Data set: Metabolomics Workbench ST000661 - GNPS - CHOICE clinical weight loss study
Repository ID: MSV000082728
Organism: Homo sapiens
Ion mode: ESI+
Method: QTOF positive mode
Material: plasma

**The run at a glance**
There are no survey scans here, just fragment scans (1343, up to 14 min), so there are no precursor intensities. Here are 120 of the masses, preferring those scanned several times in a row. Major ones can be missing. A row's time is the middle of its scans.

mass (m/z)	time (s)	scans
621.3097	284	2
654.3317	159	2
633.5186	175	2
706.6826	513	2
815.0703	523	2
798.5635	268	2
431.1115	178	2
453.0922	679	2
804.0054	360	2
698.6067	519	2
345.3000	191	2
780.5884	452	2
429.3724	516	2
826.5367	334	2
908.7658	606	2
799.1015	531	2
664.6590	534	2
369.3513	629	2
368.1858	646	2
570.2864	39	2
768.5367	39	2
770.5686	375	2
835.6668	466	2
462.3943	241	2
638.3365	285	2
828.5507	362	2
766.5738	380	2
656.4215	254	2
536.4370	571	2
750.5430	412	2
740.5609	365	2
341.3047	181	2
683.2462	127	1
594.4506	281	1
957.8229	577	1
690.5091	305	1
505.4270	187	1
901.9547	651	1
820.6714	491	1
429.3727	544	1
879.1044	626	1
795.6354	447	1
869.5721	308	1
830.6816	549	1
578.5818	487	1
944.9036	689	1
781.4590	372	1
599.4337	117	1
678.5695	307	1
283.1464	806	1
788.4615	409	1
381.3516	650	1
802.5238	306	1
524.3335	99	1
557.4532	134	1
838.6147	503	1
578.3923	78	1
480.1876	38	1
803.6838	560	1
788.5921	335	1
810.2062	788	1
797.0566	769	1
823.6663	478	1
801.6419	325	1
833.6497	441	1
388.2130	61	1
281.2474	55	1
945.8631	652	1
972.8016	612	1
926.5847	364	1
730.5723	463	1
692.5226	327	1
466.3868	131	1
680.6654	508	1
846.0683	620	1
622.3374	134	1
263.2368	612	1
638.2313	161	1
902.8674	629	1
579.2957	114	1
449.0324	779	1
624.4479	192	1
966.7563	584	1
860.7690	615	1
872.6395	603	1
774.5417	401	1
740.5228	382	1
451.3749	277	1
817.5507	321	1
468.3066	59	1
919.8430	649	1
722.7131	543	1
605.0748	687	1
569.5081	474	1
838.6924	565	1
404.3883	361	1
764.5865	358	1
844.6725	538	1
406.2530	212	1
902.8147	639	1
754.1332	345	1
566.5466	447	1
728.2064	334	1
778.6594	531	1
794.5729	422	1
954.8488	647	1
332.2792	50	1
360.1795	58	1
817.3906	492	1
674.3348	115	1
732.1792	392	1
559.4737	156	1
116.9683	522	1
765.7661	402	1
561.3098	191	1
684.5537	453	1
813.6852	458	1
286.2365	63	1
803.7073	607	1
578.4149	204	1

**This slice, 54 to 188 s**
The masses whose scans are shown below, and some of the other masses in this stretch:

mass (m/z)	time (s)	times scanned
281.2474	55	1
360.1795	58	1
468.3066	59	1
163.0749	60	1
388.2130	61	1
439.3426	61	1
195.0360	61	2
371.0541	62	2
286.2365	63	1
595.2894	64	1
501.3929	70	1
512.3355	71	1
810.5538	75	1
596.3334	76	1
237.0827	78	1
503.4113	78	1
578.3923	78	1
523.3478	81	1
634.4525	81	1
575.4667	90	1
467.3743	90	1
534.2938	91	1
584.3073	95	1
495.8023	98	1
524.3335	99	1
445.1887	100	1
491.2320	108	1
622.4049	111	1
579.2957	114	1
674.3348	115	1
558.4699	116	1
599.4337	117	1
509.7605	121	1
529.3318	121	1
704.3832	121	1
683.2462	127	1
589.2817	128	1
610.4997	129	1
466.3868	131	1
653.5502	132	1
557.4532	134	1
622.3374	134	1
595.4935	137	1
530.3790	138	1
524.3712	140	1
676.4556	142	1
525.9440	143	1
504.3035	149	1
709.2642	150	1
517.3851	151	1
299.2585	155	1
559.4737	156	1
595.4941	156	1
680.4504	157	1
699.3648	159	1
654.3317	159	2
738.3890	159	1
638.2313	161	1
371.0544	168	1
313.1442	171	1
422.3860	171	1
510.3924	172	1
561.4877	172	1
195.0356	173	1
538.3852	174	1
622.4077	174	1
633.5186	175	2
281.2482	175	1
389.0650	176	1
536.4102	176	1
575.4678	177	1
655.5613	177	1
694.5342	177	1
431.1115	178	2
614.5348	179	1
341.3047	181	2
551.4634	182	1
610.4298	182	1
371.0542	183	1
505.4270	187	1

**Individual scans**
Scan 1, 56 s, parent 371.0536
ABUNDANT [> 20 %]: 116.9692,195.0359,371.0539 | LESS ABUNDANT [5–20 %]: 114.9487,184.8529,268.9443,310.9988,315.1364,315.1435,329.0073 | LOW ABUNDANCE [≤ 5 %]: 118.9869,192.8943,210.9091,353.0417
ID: Reads as metal adduct ion. (p = 0.78)

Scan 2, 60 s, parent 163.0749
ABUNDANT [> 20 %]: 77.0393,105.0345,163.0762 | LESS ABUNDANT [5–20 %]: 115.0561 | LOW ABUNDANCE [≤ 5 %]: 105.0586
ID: Peaks explained: 105.0345 C7H5O+, 77.0393 C6H5+. Composition C10H11O2+; not identified further. (p = 1.00).
Ranked candidates: 0.32 Allyl benzoate, C=CCOC(=O)c1ccccc1 as [M+H]+ | 0.07 Benzoylacetone, CC(=O)CC(=O)c1ccccc1 as [M+H]+ | 0.04 cyclopropyl benzoate, O=C(OC1CC1)c1ccccc1 as [M+H]+ | 0.03 3-hydroxypropyl benzoate, O=C(OCCCO)c1ccccc1 as [M+H-H2O]+ | 0.03 2-hydroxypropyl benzoate, CC(O)COC(=O)c1ccccc1 as [M+H-H2O]+ | 0.51 none of these

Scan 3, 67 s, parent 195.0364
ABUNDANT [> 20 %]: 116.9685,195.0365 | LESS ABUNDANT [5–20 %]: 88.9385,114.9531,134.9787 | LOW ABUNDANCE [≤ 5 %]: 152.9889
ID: Reads as inorganic or metal-containing ion. (p = 0.80)

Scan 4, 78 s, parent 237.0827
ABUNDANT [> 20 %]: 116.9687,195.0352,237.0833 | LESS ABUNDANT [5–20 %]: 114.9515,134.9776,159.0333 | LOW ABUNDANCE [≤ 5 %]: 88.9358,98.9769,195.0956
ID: Reads as inorganic or metal-containing ion. (p = 0.93)

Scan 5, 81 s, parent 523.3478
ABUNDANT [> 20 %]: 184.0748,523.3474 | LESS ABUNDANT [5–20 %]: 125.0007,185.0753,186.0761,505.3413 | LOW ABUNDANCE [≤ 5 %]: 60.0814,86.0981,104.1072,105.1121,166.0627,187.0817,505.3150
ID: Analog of LPC 18:1; mass difference +0.9952, +N -CH. That gives C25H51N2O7P ([M+H]+). Treat the relationship as a lead only.

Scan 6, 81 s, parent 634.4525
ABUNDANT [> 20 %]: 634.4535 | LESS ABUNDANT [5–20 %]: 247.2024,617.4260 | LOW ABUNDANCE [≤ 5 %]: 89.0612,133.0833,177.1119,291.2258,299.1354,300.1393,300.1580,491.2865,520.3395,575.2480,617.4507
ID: Composition C33H64NO10+; not identified further. (p = 1.00) Class: Phenol ethers.

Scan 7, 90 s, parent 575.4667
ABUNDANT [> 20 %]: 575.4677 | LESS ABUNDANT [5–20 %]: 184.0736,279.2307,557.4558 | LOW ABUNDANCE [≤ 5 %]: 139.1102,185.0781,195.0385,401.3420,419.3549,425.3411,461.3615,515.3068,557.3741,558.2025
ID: Precursor loses H2O to 557.4558. Formula: undetermined. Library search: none.

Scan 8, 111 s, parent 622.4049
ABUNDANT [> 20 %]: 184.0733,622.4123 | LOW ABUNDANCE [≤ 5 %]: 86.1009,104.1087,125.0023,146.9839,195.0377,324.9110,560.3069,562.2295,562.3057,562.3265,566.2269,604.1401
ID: C31H61NO9P+; most likely C31H61NO9P as [M]+. No structure assigned. (p = 0.92) Class: Glycerophospholipids.

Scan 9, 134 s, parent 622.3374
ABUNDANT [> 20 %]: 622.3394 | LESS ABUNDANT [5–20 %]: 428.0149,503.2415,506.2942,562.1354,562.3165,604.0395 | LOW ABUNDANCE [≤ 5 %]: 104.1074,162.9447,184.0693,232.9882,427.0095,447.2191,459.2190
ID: Precursor loses C2H4O2 to 562.3165. By mass alone: 104.1074 C5H14NO+. Possible markers: 104.1074 (choline). Formula: undetermined. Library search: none.

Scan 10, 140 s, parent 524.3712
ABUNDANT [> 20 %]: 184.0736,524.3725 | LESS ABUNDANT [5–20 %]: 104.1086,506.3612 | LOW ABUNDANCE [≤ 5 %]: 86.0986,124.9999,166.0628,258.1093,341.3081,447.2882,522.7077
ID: Neutral losses: H2O (water) to 506.3612. Diagnostic: 184.0736 phosphocholine head group. C26H54NO7P, seen as [M+H]+: LPC 18:0. The spectrum gives chain length, not branching or attachment site.

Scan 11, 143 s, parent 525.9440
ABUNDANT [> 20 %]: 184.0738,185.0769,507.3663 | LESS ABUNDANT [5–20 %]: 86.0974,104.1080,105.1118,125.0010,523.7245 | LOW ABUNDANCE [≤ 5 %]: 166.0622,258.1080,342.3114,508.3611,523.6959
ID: By mass alone: 104.1080 C5H14NO+, 86.0974 C5H12N+. Possible markers: 104.1080 (choline). Formula: undetermined. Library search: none.

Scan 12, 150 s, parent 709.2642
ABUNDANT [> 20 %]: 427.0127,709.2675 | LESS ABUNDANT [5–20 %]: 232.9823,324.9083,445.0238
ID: Formula: undetermined. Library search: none.

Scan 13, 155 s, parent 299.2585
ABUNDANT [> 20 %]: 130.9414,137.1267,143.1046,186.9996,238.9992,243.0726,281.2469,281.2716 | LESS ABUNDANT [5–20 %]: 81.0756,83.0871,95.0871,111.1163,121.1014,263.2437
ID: C18H35O3+; most likely C18H34O3 as [M+H]+. No structure assigned. Some main peaks are unassigned, so the spectrum may be mixed.

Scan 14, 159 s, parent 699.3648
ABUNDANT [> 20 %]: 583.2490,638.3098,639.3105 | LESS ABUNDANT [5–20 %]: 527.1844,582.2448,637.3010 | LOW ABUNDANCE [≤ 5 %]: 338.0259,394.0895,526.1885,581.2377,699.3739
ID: Formula: undetermined. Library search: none.

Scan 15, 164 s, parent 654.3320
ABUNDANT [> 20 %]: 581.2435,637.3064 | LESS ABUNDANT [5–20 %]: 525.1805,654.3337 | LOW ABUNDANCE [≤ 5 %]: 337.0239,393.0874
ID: Precursor loses NH3 to 637.3064. Peaks explained: 637.3064 C33H51O8P2+, 581.2435 C29H43O8P2+, 525.1805 C25H35O8P2+. [M+NH4]+ of C33H50O8P2; best candidate, uncertain: CC(C)(C)c1ccc(OP2(=O)OCC3(CO2)COP(=O)(Oc2ccc(C(C)(C)C)cc2C(C)(C)C)OC3)c(C(C)(C)C)c1. (p = 0.63).
Ranked candidates for C33H50O8P2 [M+NH4]+: 0.63 CC(C)(C)c1ccc(OP2(=O)OCC3(CO2)COP(=O)(Oc2ccc(C(C)(C)C)cc2C(C)(C)C)OC3)c(C(C)(C)C)c1 | 0.37 none of these

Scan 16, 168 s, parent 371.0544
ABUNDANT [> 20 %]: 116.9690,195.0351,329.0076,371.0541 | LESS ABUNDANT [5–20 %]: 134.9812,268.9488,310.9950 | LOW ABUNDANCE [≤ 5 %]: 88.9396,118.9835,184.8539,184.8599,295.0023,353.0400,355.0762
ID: Reads as metal adduct ion. (p = 0.78)

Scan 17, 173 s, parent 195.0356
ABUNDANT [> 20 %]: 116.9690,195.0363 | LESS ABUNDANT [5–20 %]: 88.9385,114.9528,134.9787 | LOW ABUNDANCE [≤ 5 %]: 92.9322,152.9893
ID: Reads as inorganic or metal-containing ion. (p = 0.80)

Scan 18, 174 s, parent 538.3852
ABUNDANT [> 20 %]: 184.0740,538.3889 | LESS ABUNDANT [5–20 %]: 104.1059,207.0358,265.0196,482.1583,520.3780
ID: Assigned ions: 520.3780 C27H55NO6P+, 184.0740 C5H15NO4P+. LPC 19:0, C27H56NO7P, [M+H]+; lysophosphatidylcholine by its class-specific fragments. Branching and the place of the chain on the backbone are not determined.

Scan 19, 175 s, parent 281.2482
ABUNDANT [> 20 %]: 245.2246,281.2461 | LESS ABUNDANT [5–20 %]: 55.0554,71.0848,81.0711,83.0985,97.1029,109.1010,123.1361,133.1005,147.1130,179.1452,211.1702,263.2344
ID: C18H33O2+; most likely C18H32O2 as [M+H]+. No structure assigned.

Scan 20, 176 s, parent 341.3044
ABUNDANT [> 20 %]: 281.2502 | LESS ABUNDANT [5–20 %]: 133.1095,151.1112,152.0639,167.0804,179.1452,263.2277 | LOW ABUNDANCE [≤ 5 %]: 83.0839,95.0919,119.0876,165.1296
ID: Ion formula probably C21H41O3+. This scan alone may not settle the call.

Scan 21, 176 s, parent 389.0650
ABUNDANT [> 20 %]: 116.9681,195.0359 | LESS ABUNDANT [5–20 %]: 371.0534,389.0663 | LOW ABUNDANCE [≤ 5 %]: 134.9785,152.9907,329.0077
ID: Possibly a dimer of the ion at 195.0359. Formula: undetermined. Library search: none.

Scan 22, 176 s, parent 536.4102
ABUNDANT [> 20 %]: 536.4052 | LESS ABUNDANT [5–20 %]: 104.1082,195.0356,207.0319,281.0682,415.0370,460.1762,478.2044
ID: Ion formula probably C28H59NO6P+. This scan alone may not settle the call.

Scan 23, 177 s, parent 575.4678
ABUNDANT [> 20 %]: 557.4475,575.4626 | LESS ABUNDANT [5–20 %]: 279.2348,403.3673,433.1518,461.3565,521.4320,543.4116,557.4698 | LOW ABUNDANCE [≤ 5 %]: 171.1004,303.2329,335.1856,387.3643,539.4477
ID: Precursor loses 2 H2O to 539.4477. Formula: undetermined. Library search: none.

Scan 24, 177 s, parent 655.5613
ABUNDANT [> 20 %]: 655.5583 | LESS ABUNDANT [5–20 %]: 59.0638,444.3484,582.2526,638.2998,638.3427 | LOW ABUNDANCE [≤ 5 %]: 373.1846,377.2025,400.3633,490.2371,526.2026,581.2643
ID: Composition C38H75N2O6+; not identified further. Another ion of the same compound would help confirm this.

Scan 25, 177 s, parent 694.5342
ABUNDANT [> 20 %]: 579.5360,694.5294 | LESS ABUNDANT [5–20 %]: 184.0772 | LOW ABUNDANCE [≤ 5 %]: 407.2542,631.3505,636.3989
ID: Ion formula probably C37H77NO8P+. This scan alone may not settle the call.

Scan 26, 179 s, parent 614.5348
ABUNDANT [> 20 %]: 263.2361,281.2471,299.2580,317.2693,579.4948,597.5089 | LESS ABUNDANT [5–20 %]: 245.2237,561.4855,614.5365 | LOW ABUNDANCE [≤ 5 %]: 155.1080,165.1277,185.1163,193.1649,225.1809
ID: C36H72NO6+; most likely C36H68O6 as [M+NH4]+. No structure assigned. (p = 0.90)

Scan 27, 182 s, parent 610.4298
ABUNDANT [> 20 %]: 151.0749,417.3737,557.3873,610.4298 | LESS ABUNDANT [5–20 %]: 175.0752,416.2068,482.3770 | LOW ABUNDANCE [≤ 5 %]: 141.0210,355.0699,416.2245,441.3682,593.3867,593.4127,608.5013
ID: Peaks explained: 557.3873 C34H53O6+, 417.3737 C28H49O2+, 175.0752 C11H11O2+, 151.0749 C9H11O2+. C34H60NO8+; most likely C34H56O8 as [M+NH4]+. No structure assigned. (p = 0.99). Class: Prenol lipids.
Ranked candidates for C34H56O8 [M+NH4]+: 0.19 Cc1c(OC2OC(C(=O)O)C(O)C(O)C2O)cc2c(c1C)OC(C)(CCCC(C)CCCC(C)CCCC(C)C)CC2 (in silico) | 0.81 none of these

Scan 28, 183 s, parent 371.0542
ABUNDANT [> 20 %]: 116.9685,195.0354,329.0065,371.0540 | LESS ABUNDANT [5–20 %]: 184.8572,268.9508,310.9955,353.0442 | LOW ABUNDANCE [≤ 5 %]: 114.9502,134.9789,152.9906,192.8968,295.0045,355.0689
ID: Reads as metal adduct ion. (p = 0.78)

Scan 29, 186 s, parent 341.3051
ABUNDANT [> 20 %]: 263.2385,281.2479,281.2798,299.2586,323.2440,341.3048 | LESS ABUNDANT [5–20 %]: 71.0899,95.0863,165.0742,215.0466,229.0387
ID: Precursor loses C3H6 to 299.2586. Ion formula probably C21H41O3+. (p = 0.89). Class: Fatty Acyls.
Ranked candidates: 0.06 propan-2-yl 8-(3-octyloxiran-2-yl)octanoate, CCCCCCCCC1OC1CCCCCCCC(=O)OC(C)C as [M+H]+ | 0.04 propan-2-yl 2-pentadecan-2-yloxirane-2-carboxylate, CCCCCCCCCCCCCC(C)C1(C(=O)OC(C)C)CO1 as [M+H]+ | 0.04 CC(COCCOC(C)C)CC(=O)CC1CC(C)(C)CC(C)(C)C1 as [M+H]+ | 0.03 propyl 9,10-dihydroxyoctadecanoate, CCCCCCCCC(O)C(O)CCCCCCCC(=O)OCCC as [M+H-H2O]+ | 0.83 none of these

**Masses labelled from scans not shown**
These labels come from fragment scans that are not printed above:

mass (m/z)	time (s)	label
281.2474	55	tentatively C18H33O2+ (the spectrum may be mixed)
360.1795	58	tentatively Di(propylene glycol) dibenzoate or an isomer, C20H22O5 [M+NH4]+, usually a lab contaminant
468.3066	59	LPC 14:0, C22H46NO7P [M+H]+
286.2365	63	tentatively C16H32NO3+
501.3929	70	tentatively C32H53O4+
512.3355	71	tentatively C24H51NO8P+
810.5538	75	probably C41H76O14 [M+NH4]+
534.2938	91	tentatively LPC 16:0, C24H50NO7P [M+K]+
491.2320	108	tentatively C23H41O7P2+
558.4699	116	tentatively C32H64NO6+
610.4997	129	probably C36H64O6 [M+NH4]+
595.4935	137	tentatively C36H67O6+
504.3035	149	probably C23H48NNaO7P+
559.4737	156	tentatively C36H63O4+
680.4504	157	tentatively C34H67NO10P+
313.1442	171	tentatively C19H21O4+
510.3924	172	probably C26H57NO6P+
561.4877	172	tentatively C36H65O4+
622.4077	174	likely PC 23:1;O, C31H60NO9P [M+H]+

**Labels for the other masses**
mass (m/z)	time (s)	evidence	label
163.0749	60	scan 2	C10H11O2+
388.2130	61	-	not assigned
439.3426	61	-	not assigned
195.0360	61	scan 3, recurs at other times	probably an inorganic or metal-containing ion (perhaps background, or a peak's tail)
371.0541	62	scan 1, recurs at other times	probably a metal adduct ion (perhaps background, or a peak's tail)
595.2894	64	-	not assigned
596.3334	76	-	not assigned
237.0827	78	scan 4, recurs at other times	probably an inorganic or metal-containing ion (perhaps background, or a peak's tail)
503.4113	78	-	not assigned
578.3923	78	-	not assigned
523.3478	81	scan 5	probably C25H51N2O7P [M+H]+
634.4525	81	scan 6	C33H64NO10+
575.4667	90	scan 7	not assigned
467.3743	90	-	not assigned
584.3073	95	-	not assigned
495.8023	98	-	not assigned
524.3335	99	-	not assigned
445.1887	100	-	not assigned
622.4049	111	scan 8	probably C31H61NO9P [M]+
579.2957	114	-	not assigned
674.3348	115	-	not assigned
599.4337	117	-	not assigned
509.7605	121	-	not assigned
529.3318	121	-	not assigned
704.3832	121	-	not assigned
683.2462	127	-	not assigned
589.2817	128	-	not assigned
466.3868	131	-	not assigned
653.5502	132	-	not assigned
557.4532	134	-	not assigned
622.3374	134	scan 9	not assigned
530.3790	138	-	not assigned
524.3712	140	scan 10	putatively LPC 18:0, C26H54NO7P [M+H]+
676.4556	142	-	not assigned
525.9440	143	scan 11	not assigned
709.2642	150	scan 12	not assigned
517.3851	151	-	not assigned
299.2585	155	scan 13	probably C18H34O3 [M+H]+ (the spectrum may be mixed)
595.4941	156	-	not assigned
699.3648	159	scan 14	not assigned
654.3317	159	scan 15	tentatively CC(C)(C)c1ccc(OP2(=O)OCC3(CO2)COP(=O)(Oc2ccc(C(C)(C)C)cc2C(C)(C)C)OC3)c(C(C)(C)C)c1, C33H50O8P2 [M+NH4]+, usually a lab contaminant
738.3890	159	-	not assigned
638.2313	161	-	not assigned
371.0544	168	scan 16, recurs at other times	probably a metal adduct ion (perhaps background, or a peak's tail)
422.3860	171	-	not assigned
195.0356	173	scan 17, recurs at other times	probably an inorganic or metal-containing ion (perhaps background, or a peak's tail)
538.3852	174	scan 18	LPC 19:0, C27H56NO7P [M+H]+
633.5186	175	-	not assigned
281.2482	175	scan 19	probably C18H32O2 [M+H]+
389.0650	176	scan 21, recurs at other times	not assigned (perhaps background, or a peak's tail)
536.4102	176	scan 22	tentatively C28H59NO6P+
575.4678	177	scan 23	not assigned
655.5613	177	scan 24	probably C38H75N2O6+
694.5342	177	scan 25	tentatively C37H77NO8P+
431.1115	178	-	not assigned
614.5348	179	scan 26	probably C36H68O6 [M+NH4]+
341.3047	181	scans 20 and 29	tentatively C21H41O3+
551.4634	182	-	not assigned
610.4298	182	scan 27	probably C34H56O8 [M+NH4]+
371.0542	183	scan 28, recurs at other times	probably a metal adduct ion (perhaps background, or a peak's tail)
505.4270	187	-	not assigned